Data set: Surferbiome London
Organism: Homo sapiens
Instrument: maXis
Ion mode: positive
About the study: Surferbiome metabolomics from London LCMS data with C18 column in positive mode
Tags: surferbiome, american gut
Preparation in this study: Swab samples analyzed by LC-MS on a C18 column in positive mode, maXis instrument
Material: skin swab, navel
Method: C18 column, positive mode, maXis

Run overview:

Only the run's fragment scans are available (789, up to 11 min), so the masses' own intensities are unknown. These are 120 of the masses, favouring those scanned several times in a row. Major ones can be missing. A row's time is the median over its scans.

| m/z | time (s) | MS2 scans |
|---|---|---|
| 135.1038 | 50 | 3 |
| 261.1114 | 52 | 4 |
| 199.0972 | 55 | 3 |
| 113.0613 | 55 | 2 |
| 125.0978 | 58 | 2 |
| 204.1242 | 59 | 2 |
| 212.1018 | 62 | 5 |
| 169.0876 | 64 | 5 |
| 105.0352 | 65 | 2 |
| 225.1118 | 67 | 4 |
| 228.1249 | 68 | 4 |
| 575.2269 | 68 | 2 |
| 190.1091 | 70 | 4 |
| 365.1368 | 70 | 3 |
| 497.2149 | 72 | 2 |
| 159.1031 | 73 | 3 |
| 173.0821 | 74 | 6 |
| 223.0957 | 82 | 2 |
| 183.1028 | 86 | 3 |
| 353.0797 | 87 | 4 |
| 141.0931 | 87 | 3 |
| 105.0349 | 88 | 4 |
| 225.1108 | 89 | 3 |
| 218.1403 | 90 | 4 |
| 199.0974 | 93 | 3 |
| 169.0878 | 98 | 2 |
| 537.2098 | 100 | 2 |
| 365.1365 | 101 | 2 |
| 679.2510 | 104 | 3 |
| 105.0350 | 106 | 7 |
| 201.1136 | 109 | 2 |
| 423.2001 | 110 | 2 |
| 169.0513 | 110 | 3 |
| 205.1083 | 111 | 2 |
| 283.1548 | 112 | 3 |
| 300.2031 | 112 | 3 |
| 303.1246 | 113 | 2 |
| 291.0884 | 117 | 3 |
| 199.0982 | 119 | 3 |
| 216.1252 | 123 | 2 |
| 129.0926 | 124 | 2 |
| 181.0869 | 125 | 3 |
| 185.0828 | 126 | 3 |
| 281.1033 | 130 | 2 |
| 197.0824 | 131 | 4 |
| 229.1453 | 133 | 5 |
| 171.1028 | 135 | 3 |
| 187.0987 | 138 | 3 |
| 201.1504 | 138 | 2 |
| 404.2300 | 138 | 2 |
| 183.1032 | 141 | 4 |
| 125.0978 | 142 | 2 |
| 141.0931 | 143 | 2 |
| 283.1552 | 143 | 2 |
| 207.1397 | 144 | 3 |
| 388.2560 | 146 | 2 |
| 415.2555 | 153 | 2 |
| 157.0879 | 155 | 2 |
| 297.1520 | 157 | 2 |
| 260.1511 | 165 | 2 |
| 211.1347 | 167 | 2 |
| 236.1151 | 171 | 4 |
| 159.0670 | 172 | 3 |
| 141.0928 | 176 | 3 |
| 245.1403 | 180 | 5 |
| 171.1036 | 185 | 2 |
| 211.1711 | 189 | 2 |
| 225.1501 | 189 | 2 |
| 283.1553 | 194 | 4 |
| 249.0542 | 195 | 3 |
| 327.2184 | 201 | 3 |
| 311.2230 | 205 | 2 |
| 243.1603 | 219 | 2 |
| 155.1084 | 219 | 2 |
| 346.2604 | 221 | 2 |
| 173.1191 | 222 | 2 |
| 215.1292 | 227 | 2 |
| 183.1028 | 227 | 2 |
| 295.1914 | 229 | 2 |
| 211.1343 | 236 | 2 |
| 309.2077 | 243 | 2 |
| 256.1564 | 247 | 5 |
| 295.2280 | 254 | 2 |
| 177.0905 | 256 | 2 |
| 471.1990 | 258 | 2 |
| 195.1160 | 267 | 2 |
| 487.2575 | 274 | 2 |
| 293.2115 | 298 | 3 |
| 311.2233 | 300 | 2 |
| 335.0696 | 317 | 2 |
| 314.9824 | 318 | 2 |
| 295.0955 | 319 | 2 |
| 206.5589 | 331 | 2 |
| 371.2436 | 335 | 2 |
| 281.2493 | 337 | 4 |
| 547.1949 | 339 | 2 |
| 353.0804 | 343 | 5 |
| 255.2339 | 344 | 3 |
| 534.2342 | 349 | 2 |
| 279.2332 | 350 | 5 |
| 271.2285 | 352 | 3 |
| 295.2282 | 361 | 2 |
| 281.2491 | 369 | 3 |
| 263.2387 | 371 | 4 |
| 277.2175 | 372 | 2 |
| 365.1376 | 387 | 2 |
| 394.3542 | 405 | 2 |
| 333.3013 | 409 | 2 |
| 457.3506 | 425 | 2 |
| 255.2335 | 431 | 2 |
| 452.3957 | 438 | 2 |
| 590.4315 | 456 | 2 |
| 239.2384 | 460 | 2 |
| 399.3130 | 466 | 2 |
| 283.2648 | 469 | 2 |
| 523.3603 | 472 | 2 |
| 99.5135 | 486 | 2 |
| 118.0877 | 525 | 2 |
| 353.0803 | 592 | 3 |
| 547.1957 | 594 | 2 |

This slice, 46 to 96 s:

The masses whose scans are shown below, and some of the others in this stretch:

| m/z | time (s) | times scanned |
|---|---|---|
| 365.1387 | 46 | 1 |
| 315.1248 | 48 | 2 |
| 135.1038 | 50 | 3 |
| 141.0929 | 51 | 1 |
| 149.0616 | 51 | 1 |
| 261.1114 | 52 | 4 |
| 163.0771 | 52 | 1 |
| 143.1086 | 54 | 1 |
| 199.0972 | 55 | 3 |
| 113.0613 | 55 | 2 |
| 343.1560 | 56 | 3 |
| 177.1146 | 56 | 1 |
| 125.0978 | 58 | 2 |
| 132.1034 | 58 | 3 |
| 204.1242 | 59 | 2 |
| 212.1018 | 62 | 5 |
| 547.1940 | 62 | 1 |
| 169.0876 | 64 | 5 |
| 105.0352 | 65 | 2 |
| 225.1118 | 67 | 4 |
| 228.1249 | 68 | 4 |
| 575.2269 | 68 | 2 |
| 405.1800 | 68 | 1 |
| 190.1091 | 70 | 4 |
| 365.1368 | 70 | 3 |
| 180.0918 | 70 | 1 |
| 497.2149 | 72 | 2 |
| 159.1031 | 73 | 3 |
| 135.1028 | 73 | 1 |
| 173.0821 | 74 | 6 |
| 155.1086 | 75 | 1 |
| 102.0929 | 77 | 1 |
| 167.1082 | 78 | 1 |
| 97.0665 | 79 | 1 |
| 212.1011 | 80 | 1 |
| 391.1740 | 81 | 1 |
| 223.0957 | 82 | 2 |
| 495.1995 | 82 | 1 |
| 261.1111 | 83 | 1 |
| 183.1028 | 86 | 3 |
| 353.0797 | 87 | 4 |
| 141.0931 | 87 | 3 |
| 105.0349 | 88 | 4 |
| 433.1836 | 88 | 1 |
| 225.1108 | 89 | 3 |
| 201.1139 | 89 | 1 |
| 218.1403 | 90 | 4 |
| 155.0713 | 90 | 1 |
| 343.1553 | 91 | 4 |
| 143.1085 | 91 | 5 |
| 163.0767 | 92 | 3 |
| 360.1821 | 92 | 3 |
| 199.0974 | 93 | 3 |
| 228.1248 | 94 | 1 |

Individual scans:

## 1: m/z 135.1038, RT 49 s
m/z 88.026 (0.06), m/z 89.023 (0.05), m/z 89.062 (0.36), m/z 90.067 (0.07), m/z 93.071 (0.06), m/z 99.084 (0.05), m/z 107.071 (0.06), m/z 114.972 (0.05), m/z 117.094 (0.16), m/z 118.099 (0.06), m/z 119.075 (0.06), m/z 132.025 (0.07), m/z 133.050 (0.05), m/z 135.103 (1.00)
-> Losses from the precursor: H2O to 117.094, C2H4 to 107.071, C2H6O to 89.062. By mass alone: 107.071 C4H11O3+.

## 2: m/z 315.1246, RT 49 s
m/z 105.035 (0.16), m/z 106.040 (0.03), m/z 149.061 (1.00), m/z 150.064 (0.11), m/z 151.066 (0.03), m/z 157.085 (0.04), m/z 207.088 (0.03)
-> Best ion formula, uncertain: C18H19O5+. This scan alone may not settle the call. Much of the strong signal is not assigned to this ion.

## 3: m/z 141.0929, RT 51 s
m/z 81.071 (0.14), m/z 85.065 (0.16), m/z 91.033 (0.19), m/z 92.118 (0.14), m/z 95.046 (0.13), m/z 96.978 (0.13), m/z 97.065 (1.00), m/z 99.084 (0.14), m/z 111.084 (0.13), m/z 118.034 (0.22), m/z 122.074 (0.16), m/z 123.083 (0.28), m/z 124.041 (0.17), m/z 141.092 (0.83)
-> Losses from the precursor: C2H4O2 to 81.071. By mass alone: 97.065 C6H9O+, 85.065 C5H9O+, 81.071 C6H9+.

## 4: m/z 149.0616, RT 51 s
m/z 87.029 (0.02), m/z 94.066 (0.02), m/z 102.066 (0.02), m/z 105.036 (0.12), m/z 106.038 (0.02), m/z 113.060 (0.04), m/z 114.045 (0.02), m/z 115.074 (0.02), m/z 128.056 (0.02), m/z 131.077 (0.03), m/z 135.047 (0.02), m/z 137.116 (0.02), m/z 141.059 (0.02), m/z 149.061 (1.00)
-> Losses from the precursor: H2S to 115.074.

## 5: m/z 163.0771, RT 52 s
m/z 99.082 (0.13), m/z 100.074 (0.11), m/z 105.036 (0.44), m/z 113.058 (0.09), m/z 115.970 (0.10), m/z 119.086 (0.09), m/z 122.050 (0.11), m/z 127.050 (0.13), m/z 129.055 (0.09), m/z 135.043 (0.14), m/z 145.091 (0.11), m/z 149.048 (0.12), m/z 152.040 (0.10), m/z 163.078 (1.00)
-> Losses from the precursor: CO2 to 119.086. By mass alone: 119.086 C9H11+.

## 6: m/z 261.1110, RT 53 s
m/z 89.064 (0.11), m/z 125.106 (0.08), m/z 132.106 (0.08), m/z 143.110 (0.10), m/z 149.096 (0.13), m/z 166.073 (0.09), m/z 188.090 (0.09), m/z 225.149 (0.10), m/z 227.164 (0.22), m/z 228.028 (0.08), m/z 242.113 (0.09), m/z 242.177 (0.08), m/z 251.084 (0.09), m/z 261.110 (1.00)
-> Best ion formula, uncertain: C13H18NaO4+. Another ion of the same compound would help confirm this.

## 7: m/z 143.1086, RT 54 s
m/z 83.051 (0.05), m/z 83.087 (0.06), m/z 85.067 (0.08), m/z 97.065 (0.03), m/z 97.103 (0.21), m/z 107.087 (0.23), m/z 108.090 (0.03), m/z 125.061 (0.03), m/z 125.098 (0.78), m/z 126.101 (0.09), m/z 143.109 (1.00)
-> Losses from the precursor: H2O to 125.098, 2 H2O to 107.087, CH2O2 to 97.103.

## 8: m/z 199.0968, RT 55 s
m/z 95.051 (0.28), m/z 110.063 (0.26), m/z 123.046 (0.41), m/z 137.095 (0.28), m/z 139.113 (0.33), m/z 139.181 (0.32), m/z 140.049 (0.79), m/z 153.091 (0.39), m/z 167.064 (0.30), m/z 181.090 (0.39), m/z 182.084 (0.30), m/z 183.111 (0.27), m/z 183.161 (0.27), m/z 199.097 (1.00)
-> Best ion formula, uncertain: C10H15O4+. Much of the strong signal is not assigned to this ion.

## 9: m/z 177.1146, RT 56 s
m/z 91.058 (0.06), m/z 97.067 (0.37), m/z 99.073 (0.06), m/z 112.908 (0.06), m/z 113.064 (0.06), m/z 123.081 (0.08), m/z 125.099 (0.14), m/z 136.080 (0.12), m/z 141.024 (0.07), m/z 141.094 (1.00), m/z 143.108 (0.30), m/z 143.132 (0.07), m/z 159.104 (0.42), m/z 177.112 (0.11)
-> Losses from the precursor: H2O to 159.104, 2 H2O to 141.094.

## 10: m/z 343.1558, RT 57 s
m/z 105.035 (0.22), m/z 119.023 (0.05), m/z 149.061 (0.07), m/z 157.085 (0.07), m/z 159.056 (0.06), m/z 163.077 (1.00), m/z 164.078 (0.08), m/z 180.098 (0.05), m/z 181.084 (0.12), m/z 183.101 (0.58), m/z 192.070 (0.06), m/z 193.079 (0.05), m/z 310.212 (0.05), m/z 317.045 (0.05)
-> Best ion formula, uncertain: C20H23O5+.

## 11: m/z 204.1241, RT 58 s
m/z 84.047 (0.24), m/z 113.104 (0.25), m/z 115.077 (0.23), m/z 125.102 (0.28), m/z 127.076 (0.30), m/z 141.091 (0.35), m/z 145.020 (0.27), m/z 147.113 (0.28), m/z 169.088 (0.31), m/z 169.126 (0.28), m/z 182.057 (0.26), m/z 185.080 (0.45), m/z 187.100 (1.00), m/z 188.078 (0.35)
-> Best ion formula, uncertain: C9H18NO4+. This scan alone may not settle the call. Much of the strong signal is not assigned to this ion.

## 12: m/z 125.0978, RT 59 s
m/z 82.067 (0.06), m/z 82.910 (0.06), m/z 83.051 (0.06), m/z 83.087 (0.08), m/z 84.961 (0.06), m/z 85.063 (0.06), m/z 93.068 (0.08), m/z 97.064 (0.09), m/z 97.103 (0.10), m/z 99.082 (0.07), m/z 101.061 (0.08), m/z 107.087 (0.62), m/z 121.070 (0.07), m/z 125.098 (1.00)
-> Losses from the precursor: H2O to 107.087, CO to 97.103, C2H2O to 83.087.

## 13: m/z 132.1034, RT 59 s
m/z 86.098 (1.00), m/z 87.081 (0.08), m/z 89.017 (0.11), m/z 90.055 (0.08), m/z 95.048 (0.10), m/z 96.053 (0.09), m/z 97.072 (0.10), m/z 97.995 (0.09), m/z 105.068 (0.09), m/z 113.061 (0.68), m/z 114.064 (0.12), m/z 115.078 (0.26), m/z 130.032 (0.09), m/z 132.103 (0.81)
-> Losses from the precursor: CH2O2 to 86.098. By mass alone: 90.055 C3H8NO2+, 87.081 C5H11O+.

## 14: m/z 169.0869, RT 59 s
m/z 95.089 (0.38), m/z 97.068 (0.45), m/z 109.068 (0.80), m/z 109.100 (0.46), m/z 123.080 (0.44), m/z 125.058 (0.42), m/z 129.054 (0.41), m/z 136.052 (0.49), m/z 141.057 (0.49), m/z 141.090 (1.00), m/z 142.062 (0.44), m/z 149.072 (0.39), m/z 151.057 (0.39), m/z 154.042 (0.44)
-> Best ion formula, uncertain: C9H13O3+.

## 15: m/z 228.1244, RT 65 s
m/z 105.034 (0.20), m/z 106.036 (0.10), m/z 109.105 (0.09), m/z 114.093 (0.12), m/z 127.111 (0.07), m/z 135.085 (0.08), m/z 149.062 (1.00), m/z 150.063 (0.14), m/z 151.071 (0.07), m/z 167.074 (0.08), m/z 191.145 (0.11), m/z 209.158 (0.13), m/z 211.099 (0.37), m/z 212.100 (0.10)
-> Best ion formula, uncertain: C11H18NO4+. This scan alone may not settle the call. Much of the strong signal is not assigned to this ion.

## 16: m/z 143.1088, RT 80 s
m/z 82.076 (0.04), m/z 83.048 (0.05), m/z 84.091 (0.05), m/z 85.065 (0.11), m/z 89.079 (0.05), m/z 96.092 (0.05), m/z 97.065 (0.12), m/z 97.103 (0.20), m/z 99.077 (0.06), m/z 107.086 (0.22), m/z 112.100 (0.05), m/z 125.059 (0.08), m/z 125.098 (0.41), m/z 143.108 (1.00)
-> Losses from the precursor: H2O to 125.098, 2 H2O to 107.086, CH2O2 to 97.103. By mass alone: 85.065 C5H9O+.

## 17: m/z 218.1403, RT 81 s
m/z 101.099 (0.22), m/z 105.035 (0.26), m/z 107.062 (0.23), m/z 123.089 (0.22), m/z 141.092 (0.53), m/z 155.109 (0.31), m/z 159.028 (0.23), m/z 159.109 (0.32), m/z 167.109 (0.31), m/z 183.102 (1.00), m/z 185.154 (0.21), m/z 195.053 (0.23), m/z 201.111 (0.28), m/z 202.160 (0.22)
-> Ion formula C10H20NO4+; adduct and structure open. This scan alone may not settle the call. Much of the strong signal is not assigned to this ion.

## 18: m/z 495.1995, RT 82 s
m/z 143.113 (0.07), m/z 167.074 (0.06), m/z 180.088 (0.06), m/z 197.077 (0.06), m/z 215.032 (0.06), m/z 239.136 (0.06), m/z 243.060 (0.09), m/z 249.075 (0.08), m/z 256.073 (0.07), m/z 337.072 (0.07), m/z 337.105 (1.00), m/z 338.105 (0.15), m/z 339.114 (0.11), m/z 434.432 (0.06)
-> Unknown.

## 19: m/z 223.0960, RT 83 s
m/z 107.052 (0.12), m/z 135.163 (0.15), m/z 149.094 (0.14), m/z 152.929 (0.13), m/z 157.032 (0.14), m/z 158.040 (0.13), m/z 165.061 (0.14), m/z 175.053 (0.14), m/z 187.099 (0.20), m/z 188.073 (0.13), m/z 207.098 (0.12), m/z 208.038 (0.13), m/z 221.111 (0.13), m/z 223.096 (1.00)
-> Best ion formula, uncertain: C12H15O4+. This scan alone may not settle the call. Much of the strong signal is not assigned to this ion.

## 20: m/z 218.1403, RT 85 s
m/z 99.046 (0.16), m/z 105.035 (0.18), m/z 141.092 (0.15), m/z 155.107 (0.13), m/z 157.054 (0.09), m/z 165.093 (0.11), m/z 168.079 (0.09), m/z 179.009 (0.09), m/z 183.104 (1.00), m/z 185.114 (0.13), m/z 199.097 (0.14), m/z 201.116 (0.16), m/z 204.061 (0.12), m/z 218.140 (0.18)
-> Best ion formula, uncertain: C10H20NO4+. This scan alone may not settle the call.

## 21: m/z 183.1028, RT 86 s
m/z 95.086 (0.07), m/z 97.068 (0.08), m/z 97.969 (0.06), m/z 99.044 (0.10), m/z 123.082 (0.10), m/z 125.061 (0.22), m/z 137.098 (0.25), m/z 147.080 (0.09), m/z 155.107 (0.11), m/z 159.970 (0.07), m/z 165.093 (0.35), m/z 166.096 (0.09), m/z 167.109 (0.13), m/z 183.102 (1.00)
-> Losses from the precursor: CO to 155.107, 2 H2O to 147.080. By mass alone: 99.044 C5H7O2+, 95.086 C7H11+.

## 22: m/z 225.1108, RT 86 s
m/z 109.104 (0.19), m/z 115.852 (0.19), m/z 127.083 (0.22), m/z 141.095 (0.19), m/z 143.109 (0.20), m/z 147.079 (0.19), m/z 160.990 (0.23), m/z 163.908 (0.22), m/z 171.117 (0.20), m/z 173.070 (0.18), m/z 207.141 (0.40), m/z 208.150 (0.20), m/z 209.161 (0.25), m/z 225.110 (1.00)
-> Best ion formula, uncertain: C12H17O4+. This scan alone may not settle the call. Much of the strong signal is not assigned to this ion.

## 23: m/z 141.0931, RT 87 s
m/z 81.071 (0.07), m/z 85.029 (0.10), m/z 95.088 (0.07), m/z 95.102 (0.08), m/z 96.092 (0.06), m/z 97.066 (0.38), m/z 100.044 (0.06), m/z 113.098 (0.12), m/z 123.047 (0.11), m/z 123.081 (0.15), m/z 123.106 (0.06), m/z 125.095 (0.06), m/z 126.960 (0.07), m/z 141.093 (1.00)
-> Losses from the precursor: H2O to 123.081, CO to 113.098, CH2O2 to 95.088, C2H4O2 to 81.071. By mass alone: 85.029 C4H5O2+.

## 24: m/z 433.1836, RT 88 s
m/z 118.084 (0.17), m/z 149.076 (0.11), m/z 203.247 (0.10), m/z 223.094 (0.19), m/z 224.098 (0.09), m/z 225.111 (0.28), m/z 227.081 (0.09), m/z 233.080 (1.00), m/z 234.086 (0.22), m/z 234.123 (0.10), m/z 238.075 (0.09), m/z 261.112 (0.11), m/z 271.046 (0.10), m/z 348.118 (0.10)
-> Best ion formula, uncertain: C21H30NaO8+. (p = 0.59).
Annotated peaks:
  261.112 = C15H17O4+
  233.080 = C13H13O4+
  225.111 = C12H17O4+

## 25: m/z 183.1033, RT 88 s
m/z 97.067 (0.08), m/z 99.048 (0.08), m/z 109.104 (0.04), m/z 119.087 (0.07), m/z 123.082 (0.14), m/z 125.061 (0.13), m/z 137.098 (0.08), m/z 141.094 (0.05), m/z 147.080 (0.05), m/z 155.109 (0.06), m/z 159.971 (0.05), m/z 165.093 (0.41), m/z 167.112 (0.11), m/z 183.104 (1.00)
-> Losses from the precursor: 2 H2O to 147.080, CH2O2 to 137.098, C2H4O2 to 123.082, CH2O2 + H2O to 119.087.

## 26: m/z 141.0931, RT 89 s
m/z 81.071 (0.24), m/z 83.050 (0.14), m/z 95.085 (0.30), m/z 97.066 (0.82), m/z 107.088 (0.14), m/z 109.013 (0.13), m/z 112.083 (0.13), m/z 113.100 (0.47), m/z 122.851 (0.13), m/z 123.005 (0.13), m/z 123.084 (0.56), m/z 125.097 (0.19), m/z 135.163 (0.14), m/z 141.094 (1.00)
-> Losses from the precursor: C2H4O2 to 81.071. By mass alone: 83.050 C5H7O+.

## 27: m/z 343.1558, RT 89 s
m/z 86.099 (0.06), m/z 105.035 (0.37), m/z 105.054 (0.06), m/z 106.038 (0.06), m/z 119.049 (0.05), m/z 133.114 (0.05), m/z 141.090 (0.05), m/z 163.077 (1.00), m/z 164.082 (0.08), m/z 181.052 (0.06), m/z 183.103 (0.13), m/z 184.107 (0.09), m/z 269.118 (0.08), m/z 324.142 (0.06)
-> Best ion formula, uncertain: C20H23O5+. Much of the strong signal is not assigned to this ion.

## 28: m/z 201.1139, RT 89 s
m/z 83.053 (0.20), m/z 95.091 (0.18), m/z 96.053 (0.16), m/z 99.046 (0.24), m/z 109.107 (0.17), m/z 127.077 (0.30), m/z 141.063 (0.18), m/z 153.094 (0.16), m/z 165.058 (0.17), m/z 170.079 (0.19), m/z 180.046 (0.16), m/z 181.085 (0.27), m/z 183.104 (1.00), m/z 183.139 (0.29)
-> No confident match or formula.

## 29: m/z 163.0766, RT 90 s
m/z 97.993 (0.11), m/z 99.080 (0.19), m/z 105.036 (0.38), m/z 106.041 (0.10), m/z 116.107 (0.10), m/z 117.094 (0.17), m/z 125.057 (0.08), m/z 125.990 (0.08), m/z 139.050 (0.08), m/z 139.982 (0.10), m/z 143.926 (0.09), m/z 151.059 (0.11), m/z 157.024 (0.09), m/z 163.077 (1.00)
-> By mass alone: 116.107 C6H14NO+, 99.080 C6H11O+.

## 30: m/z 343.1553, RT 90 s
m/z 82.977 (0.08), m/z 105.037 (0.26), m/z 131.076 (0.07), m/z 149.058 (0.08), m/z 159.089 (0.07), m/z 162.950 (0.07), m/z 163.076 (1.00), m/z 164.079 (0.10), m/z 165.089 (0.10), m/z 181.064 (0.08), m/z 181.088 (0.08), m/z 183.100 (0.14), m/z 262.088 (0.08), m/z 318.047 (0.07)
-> Ion formula C20H23O5+; adduct and structure open.

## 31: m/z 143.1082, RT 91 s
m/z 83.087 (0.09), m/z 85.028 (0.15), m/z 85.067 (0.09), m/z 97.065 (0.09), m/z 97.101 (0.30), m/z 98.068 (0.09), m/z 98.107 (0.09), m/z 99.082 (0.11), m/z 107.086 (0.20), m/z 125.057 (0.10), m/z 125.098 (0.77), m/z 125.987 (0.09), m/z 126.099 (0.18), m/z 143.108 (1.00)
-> Losses from the precursor: H2O to 125.098, 2 H2O to 107.086, C2H6O to 97.065, C2H4O2 to 83.087. By mass alone: 97.101 C7H13+, 97.065 C6H9O+, 85.028 C4H5O2+.

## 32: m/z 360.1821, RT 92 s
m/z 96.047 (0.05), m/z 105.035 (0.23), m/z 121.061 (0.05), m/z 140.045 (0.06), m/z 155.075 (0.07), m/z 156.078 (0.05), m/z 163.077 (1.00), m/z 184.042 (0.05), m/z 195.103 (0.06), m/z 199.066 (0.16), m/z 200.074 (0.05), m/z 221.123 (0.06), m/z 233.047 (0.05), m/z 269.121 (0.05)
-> Ion formula C20H26NO5+; adduct and structure open. This scan alone may not settle the call. Much of the strong signal is not assigned to this ion.

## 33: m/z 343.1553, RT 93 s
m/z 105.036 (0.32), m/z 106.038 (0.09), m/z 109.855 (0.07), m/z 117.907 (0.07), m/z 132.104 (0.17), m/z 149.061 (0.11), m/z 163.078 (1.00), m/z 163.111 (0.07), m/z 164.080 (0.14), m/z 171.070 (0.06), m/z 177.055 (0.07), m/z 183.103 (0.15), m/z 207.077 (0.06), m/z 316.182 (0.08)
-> Ion formula C20H23O5+; adduct and structure open. Much of the strong signal is not assigned to this ion.

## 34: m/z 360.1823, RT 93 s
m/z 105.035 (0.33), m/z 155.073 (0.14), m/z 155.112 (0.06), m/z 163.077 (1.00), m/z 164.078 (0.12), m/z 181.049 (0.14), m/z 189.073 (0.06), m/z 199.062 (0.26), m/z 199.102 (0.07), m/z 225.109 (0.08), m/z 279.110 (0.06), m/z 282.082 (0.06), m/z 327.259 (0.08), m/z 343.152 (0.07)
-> Best ion formula, uncertain: C20H26NO5+. This scan alone may not settle the call.

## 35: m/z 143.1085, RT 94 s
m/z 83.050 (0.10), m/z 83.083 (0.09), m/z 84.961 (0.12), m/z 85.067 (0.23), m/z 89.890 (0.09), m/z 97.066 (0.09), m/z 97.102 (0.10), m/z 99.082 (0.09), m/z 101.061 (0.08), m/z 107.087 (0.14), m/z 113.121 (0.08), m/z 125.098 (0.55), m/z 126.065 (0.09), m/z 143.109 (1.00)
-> Losses from the precursor: H2O to 125.098, 2 H2O to 107.087, CH2O2 to 97.102, C2H6O to 97.066. By mass alone: 83.050 C5H7O+.

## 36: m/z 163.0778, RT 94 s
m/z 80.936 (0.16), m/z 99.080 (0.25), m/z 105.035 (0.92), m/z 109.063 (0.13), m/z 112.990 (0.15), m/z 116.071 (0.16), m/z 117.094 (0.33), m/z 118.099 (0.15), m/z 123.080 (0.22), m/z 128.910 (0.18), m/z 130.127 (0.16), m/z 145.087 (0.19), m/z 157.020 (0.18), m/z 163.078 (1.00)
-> No annotation.

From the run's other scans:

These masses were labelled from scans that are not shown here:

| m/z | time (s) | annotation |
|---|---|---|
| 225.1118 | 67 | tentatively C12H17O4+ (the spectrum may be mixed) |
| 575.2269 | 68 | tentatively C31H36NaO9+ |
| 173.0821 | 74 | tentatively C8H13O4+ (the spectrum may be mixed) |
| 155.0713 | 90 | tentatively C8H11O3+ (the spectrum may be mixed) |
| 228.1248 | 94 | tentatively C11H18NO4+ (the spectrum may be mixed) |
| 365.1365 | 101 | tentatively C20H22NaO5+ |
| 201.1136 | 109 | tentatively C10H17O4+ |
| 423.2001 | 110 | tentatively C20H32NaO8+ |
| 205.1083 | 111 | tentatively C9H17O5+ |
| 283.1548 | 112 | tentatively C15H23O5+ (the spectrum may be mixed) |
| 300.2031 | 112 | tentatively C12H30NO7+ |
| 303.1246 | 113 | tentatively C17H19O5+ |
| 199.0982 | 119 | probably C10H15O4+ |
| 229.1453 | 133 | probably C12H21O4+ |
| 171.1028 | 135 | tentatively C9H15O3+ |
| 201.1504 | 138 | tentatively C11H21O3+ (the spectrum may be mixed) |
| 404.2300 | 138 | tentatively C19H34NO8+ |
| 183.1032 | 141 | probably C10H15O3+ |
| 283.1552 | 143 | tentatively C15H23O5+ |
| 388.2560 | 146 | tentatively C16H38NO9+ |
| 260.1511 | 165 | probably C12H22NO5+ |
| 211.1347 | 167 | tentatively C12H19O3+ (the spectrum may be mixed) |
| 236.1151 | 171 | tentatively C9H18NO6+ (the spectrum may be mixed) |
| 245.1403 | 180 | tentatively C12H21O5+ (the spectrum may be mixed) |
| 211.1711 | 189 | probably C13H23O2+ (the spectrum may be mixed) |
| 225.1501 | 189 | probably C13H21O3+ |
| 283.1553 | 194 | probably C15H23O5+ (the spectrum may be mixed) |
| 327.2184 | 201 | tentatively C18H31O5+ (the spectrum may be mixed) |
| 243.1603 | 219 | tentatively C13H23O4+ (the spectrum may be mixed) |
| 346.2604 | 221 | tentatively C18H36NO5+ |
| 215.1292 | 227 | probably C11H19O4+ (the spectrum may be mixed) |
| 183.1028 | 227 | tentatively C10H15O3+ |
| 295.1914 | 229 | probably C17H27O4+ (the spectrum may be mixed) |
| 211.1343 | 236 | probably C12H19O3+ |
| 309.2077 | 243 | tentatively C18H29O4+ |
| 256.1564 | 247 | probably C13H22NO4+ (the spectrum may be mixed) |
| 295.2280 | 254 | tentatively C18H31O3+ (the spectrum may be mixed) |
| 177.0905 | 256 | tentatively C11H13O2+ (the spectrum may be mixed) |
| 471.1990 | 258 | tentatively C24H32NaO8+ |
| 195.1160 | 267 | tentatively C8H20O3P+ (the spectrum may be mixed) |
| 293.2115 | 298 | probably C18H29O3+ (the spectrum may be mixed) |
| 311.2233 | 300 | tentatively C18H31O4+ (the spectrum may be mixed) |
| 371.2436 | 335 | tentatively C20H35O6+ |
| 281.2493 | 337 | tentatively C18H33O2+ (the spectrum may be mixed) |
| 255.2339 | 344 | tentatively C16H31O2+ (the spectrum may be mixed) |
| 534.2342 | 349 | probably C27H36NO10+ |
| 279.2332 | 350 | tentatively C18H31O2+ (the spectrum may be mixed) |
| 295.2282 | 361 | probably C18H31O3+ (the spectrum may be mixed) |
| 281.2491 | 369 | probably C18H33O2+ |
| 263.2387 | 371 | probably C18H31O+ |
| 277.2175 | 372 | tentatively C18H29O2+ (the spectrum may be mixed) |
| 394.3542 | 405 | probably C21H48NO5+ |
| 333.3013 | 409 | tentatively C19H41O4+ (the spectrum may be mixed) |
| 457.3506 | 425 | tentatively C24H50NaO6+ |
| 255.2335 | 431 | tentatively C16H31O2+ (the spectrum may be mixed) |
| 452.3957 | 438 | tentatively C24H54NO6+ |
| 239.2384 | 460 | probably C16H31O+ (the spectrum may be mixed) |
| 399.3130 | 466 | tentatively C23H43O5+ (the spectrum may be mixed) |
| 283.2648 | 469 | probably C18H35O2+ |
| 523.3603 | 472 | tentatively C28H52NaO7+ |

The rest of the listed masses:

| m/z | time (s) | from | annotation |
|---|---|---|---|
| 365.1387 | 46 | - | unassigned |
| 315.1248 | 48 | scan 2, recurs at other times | tentatively C18H19O5+ (the spectrum may be mixed) (perhaps background, or a peak's tail) |
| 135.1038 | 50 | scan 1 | unassigned |
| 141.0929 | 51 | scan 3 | unassigned |
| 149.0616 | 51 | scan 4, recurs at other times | unassigned (perhaps background, or a peak's tail) |
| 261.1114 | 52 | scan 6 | tentatively C13H18NaO4+ |
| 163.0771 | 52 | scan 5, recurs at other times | unassigned (perhaps background, or a peak's tail) |
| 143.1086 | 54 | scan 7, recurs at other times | unassigned (perhaps background, or a peak's tail) |
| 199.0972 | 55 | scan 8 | tentatively C10H15O4+ (the spectrum may be mixed) |
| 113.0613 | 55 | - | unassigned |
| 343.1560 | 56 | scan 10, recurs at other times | tentatively C20H23O5+ (perhaps background, or a peak's tail) |
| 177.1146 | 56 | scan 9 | unassigned |
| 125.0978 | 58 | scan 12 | unassigned |
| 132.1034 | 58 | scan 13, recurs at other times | unassigned (perhaps background, or a peak's tail) |
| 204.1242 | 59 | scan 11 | tentatively C9H18NO4+ (the spectrum may be mixed) |
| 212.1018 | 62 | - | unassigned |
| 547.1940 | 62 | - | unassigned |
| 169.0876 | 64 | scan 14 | tentatively C9H13O3+ |
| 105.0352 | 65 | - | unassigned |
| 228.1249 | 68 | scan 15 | tentatively C11H18NO4+ (the spectrum may be mixed) |
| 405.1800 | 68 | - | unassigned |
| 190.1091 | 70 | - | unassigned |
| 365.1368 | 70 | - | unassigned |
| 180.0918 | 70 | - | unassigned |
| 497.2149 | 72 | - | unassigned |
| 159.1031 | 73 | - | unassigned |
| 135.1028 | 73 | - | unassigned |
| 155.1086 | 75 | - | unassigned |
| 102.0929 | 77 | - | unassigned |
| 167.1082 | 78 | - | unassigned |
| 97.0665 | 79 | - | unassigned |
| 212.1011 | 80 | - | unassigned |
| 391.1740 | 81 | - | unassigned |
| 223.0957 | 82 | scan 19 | tentatively C12H15O4+ (the spectrum may be mixed) |
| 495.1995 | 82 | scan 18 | unassigned |
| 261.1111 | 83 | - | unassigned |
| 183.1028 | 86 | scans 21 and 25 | unassigned |
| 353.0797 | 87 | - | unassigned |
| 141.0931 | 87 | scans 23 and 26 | unassigned |
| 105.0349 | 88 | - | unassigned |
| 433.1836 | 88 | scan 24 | tentatively C21H30NaO8+ |
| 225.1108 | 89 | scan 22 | tentatively C12H17O4+ (the spectrum may be mixed) |
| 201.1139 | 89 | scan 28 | unassigned |
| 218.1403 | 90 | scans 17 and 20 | probably C10H20NO4+ (the spectrum may be mixed) |
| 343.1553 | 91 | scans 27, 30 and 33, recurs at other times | tentatively C20H23O5+ (the spectrum may be mixed) (perhaps background, or a peak's tail) |
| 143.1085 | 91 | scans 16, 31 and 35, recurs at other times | unassigned (perhaps background, or a peak's tail) |
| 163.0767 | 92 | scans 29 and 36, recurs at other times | unassigned (perhaps background, or a peak's tail) |
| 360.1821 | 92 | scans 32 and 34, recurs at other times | probably C20H26NO5+ (the spectrum may be mixed) (perhaps background, or a peak's tail) |
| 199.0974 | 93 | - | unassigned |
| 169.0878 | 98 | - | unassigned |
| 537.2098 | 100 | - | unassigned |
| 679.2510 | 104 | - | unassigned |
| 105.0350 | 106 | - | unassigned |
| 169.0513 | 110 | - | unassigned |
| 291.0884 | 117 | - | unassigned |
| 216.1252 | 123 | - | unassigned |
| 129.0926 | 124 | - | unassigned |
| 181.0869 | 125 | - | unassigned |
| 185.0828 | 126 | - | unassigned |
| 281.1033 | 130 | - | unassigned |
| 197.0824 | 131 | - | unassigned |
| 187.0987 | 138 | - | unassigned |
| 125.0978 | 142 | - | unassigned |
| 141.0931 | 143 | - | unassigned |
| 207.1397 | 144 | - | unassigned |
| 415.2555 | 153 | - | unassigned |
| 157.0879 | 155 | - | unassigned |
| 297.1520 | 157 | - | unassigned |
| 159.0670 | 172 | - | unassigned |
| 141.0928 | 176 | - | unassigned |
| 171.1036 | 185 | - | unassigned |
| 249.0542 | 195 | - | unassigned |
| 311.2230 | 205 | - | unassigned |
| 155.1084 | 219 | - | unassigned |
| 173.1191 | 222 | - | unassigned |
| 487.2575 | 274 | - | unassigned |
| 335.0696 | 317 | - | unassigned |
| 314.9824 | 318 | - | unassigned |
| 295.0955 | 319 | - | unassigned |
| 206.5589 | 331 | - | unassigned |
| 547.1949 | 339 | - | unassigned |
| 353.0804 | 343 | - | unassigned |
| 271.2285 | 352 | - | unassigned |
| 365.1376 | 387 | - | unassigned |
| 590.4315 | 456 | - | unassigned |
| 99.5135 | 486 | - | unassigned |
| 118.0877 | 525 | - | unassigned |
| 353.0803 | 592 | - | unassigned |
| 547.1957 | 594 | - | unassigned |